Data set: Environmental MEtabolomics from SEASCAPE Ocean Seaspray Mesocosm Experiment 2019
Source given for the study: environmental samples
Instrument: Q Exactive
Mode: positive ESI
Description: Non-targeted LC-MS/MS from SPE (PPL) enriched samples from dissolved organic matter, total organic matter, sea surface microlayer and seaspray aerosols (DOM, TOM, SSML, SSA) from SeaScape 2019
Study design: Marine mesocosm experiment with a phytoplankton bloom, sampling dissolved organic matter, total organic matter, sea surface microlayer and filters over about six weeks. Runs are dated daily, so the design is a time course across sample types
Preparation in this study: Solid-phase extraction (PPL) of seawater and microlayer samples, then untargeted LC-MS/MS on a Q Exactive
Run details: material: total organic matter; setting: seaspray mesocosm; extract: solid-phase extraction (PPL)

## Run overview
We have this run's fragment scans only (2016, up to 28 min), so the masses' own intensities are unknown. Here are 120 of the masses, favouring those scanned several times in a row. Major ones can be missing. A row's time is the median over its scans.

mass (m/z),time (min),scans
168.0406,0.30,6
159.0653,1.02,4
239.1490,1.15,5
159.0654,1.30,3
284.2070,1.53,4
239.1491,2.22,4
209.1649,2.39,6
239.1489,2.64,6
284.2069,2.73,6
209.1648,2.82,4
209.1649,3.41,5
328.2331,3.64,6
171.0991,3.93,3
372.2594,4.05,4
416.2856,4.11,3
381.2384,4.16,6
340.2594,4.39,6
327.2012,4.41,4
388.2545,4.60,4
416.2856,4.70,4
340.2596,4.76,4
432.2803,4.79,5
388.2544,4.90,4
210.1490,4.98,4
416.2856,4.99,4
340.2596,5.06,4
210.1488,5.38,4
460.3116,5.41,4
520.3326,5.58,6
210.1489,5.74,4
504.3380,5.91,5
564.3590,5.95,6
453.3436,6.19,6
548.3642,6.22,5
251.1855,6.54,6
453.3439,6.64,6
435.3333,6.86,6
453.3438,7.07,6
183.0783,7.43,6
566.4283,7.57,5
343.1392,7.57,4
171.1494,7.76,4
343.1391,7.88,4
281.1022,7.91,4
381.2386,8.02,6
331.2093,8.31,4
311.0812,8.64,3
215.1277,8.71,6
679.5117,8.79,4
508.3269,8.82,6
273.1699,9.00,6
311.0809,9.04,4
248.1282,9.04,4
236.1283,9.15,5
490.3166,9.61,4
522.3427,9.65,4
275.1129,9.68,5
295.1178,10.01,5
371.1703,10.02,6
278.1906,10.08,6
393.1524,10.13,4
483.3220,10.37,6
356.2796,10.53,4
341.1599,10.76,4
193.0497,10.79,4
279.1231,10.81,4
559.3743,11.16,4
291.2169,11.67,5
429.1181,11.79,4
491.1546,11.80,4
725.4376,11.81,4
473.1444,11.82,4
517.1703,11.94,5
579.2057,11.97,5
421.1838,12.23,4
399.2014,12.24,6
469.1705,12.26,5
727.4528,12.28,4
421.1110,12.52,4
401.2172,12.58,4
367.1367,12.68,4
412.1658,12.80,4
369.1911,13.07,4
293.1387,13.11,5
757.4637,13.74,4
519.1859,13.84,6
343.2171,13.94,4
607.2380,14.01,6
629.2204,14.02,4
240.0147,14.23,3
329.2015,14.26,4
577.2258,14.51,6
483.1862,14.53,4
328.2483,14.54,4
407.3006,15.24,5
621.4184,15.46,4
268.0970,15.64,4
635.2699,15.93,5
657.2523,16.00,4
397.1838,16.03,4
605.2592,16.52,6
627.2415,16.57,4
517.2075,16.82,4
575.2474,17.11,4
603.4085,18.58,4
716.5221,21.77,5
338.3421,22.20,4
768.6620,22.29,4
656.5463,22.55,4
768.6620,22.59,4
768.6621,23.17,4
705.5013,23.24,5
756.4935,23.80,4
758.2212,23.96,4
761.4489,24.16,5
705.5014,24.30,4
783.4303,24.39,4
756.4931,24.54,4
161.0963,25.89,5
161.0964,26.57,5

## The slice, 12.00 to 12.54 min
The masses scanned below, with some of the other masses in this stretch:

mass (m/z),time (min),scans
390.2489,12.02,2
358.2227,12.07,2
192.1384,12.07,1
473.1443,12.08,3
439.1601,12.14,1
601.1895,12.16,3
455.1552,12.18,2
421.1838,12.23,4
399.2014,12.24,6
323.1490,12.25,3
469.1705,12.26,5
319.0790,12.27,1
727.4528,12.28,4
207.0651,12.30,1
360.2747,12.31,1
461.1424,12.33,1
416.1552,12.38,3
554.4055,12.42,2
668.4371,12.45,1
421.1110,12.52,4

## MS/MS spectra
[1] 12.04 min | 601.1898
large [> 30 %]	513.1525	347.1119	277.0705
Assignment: Likely formula C28H34O13 ([M+Na]+, ion C28H34NaO13+). A better scan would help confirm this.
Candidates for C28H34O13 [M+Na]+, with the chance of each: O=C(OCCOCCO)c1ccccc1C(=O)OCCOCCOC(=O)c1ccccc1C(=O)OCCOCCO, p=0.23 | O=C(OCCOCCO)c1ccc(C(=O)OCCOCCOC(=O)c2ccc(C(=O)OCCOCCO)cc2)cc1 (in silico), p=0.11 | not listed, p=0.66
Peaks: 277.0705 = C14H13O6+ | 347.1119 = C18H19O7+

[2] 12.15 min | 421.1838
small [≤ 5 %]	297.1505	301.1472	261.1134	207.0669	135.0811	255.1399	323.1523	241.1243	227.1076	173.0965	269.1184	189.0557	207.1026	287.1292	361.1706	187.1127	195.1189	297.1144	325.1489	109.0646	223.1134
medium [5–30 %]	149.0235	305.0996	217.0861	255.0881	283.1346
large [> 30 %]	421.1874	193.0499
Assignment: Fragments with one fitting formula: 109.0646 C7H9O+. Formula: undetermined. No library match.

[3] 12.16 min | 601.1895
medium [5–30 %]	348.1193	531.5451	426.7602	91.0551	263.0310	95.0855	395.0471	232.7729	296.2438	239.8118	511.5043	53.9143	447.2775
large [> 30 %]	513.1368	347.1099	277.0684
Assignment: Ion formula probably C28H34NaO13+.
Peaks: 91.0551 = C7H7+ | 95.0855 = C7H11+ | 263.0310 = C14H8NaO4+ | 277.0684 = C12H14NaO6+ | 347.1099 = C16H20NaO7+ | 348.1193 = C18H20O7+• | 513.1368 = C24H26NaO11+ loss of C4H8O2

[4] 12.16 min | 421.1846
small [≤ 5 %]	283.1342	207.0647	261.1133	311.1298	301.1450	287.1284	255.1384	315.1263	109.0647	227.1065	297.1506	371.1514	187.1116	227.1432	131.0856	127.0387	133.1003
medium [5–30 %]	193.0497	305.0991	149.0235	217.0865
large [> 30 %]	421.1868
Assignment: Fragments with one fitting formula: 131.0856 C10H11+, 127.0387 C6H7O3+, 109.0647 C7H9O+. Formula: undetermined. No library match.

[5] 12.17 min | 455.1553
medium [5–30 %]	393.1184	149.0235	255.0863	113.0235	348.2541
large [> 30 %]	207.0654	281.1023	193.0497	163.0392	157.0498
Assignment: Ion formula probably C21H27O11+.
Peaks: 113.0235 = C5H5O3+ | 149.0235 = C8H5O3+ | 157.0498 = C7H9O4+ | 163.0392 = C9H7O3+ | 193.0497 = C10H9O4+ | 207.0654 = C11H11O4+ | 255.0863 = C12H15O6+ | 281.1023 = C14H17O6+ | 393.1184 = C19H21O9+ loss of C2H6O2

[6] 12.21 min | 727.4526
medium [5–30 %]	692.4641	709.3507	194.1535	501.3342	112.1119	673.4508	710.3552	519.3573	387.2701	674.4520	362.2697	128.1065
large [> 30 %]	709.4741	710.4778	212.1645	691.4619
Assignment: Ion formula probably C41H63N2O9+. A better scan would help confirm this.

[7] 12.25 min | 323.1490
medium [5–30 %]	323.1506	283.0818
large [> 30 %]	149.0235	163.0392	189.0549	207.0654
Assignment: Composition C17H23O6+; not identified further. Class: Benzene and substituted derivatives.
Peaks: 149.0235 = C8H5O3+ | 163.0392 = C9H7O3+ | 189.0549 = C11H9O3+ | 207.0654 = C11H11O4+ | 323.1506 = C17H23O6+ precursor

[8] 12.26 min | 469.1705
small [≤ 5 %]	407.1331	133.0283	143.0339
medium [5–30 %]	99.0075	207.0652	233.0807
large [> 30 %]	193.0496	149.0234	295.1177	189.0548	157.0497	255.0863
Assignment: Composition C22H29O11+; not identified further.
Peaks: 99.0075 = C4H3O3+ | 133.0283 = C8H5O2+ | 143.0339 = C6H7O4+ | 149.0234 = C8H5O3+ | 157.0497 = C7H9O4+ | 189.0548 = C11H9O3+ | 193.0496 = C10H9O4+ | 207.0652 = C11H11O4+ | 233.0807 = C13H13O4+ | 255.0863 = C12H15O6+ | 295.1177 = C15H19O6+ | 407.1331 = C20H23O9+ loss of C2H6O2

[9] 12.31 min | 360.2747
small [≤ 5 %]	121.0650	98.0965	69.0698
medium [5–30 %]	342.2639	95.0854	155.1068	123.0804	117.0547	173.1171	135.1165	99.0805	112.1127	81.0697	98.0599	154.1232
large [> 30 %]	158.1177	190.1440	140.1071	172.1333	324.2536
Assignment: Likely formula C19H37NO5 ([M+H]+, ion C19H38NO5+).
Peaks: 69.0698 = C5H9+ | 81.0697 = C6H9+ | 95.0854 = C7H11+ | 98.0599 = C5H8NO+ | 98.0965 = C6H12N+ | 99.0805 = C6H11O+ | 112.1127 = C7H14N+ | 117.0547 = C5H9O3+ | 121.0650 = C8H9O+ | 123.0804 = C8H11O+ | 135.1165 = C10H15+ | 140.1071 = C8H14NO+ | 154.1232 = C9H16NO+ | 155.1068 = C9H15O2+ | 158.1177 = C8H16NO2+ | 172.1333 = C9H18NO2+ | 173.1171 = C9H17O3+ | 190.1440 = C9H20NO3+ | 324.2536 = C19H34NO3+ loss of 2 H2O | 342.2639 = C19H36NO4+ loss of H2O

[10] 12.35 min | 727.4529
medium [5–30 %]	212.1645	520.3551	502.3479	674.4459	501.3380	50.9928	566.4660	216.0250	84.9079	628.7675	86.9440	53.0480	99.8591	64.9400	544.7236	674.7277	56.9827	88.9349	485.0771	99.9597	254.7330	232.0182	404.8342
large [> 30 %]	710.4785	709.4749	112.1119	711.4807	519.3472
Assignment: Ion formula probably C41H63N2O9+. A better scan would help confirm this.

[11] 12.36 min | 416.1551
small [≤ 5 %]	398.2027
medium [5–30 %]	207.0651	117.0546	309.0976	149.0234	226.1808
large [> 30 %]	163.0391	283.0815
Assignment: Likely formula C18H22O10 ([M+NH4]+, ion C18H26NO10+).
Peaks: 117.0546 = C5H9O3+ | 149.0234 = C8H5O3+ | 163.0391 = C9H7O3+ | 207.0651 = C11H11O4+ | 283.0815 = C13H15O7+ | 309.0976 = C15H17O7+

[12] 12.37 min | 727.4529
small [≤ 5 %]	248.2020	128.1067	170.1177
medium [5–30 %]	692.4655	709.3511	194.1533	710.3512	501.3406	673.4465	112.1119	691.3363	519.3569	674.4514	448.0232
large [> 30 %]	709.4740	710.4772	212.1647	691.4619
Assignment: Ion formula probably C41H63N2O9+. A better scan would help confirm this.

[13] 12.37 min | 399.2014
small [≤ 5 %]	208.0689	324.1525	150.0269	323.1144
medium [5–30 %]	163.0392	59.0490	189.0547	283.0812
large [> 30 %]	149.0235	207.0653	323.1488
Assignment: Likely formula C20H30O8 ([M+H]+, ion C20H31O8+). Class: Benzene and substituted derivatives.
Candidates for C20H30O8 [M+H]+, with the chance of each: bis[2-(2-hydroxypropoxy)propyl] benzene-1,4-dicarboxylate, CC(O)COC(C)COC(=O)c1ccc(C(=O)OCC(C)OCC(C)O)cc1, p=0.21 | CC(O)COCC(C)OC(=O)c1ccc(C(=O)OC(C)COCC(C)O)cc1, p=0.08 | bis[3-(3-hydroxypropoxy)propyl] benzene-1,4-dicarboxylate, O=C(OCCCOCCCO)c1ccc(C(=O)OCCCOCCCO)cc1, p=0.06 | bis[3-(3-hydroxypropoxy)propyl] benzene-1,3-dicarboxylate, O=C(OCCCOCCCO)c1cccc(C(=O)OCCCOCCCO)c1, p=0.05 | not listed, p=0.60
Peaks: 59.0490 = C3H7O+ | 149.0235 = C8H5O3+ | 163.0392 = C9H7O3+ | 189.0547 = C11H9O3+ | 207.0653 = C11H11O4+ | 283.0812 = C13H15O7+ | 323.1488 = C17H23O6+ loss of C3H8O2

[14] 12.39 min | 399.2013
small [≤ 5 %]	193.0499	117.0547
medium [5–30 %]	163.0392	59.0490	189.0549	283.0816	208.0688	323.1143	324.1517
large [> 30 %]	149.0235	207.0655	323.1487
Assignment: Likely formula C20H30O8 ([M+H]+, ion C20H31O8+). Class: Benzene and substituted derivatives.
Candidates for C20H30O8 [M+H]+, with the chance of each: bis[2-(2-hydroxypropoxy)propyl] benzene-1,4-dicarboxylate, CC(O)COC(C)COC(=O)c1ccc(C(=O)OCC(C)OCC(C)O)cc1, p=0.21 | CC(O)COCC(C)OC(=O)c1ccc(C(=O)OC(C)COCC(C)O)cc1, p=0.08 | bis[3-(3-hydroxypropoxy)propyl] benzene-1,4-dicarboxylate, O=C(OCCCOCCCO)c1ccc(C(=O)OCCCOCCCO)cc1, p=0.06 | bis[3-(3-hydroxypropoxy)propyl] benzene-1,3-dicarboxylate, O=C(OCCCOCCCO)c1cccc(C(=O)OCCCOCCCO)c1, p=0.05 | not listed, p=0.60
Peaks: 59.0490 = C3H7O+ | 117.0547 = C5H9O3+ | 149.0235 = C8H5O3+ | 163.0392 = C9H7O3+ | 189.0549 = C11H9O3+ | 193.0499 = C10H9O4+ | 207.0655 = C11H11O4+ | 283.0816 = C13H15O7+ | 323.1487 = C17H23O6+ loss of C3H8O2

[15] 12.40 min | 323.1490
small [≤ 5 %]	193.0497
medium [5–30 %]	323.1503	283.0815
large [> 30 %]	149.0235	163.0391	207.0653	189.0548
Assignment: Composition C17H23O6+; not identified further. Class: Benzene and substituted derivatives.
Peaks: 149.0235 = C8H5O3+ | 163.0391 = C9H7O3+ | 189.0548 = C11H9O3+ | 193.0497 = C10H9O4+ | 207.0653 = C11H11O4+ | 323.1503 = C17H23O6+ precursor

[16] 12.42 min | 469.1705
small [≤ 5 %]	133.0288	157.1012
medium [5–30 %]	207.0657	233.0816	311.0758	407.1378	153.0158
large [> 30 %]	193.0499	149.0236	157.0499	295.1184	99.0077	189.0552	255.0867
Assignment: Likely formula C22H28O11 ([M+H]+, ion C22H29O11+).
Peaks: 99.0077 = C4H3O3+ | 133.0288 = C8H5O2+ | 149.0236 = C8H5O3+ | 157.0499 = C7H9O4+ | 157.1012 = C12H13+ | 189.0552 = C11H9O3+ | 193.0499 = C10H9O4+ | 207.0657 = C11H11O4+ | 233.0816 = C13H13O4+ | 255.0867 = C12H15O6+ | 295.1184 = C15H19O6+ | 311.0758 = C14H15O8+

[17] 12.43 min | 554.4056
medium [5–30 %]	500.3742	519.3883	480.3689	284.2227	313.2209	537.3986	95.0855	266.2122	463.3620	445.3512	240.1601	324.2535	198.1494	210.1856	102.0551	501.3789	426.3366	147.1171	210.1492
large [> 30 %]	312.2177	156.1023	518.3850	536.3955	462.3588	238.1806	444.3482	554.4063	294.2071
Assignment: Composition C31H56NO7+; not identified further.
Peaks: 95.0855 = C7H11+ | 102.0551 = C4H8NO2+ | 147.1171 = C11H15+ | 156.1023 = C8H14NO2+ | 198.1494 = C11H20NO2+ | 210.1492 = C12H20NO2+ | 210.1856 = C13H24NO+ | 238.1806 = C14H24NO2+ | 240.1601 = C13H22NO3+ | 266.2122 = C16H28NO2+ | 284.2227 = C16H30NO3+ | 294.2071 = C17H28NO3+ | 312.2177 = C17H30NO4+ | 324.2535 = C19H34NO3+ | 426.3366 = C28H44NO2+ | 444.3482 = C28H46NO3+ | 462.3588 = C28H48NO4+ loss of C3H8O3 | 480.3689 = C28H50NO5+ loss of C3H6O2 | 500.3742 = C31H50NO4+ loss of 3 H2O | 518.3850 = C31H52NO5+ loss of 2 H2O | 536.3955 = C31H54NO6+ loss of H2O | 554.4063 = C31H56NO7+ precursor

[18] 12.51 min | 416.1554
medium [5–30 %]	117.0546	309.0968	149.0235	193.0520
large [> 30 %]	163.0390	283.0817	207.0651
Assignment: Likely formula C18H22O10 ([M+NH4]+, ion C18H26NO10+).
Peaks: 117.0546 = C5H9O3+ | 149.0235 = C8H5O3+ | 163.0390 = C9H7O3+ | 207.0651 = C11H11O4+ | 283.0817 = C13H15O7+ | 309.0968 = C15H17O7+

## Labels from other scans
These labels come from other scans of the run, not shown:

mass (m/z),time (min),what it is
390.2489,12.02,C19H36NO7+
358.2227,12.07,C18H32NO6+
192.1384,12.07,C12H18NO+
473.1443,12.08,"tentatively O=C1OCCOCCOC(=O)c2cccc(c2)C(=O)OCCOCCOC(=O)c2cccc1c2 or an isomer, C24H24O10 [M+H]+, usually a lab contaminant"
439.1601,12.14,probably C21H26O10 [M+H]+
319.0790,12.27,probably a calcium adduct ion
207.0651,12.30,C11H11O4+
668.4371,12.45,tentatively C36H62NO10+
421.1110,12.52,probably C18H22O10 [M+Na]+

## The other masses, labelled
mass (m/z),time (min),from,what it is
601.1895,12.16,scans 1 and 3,probably C28H34O13 [M+Na]+
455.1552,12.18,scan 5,tentatively C21H27O11+
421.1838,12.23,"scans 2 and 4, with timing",probably [M+Na]+ of the molecule that gives 399.2014 (C20H30O8)
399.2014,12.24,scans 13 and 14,probably C20H30O8 [M+H]+
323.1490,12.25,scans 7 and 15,C17H23O6+
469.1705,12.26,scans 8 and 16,probably C22H28O11 [M+H]+
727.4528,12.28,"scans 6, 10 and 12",tentatively C41H63N2O9+
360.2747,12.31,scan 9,probably C19H37NO5 [M+H]+
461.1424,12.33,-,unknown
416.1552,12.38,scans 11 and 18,probably C18H22O10 [M+NH4]+
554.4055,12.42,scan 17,C31H56NO7+

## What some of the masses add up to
- At 12.24 min, 2 masses probably come from one molecule, C20H30O8: 399.2014 [M+H]+ and 421.1838 [M+Na]+.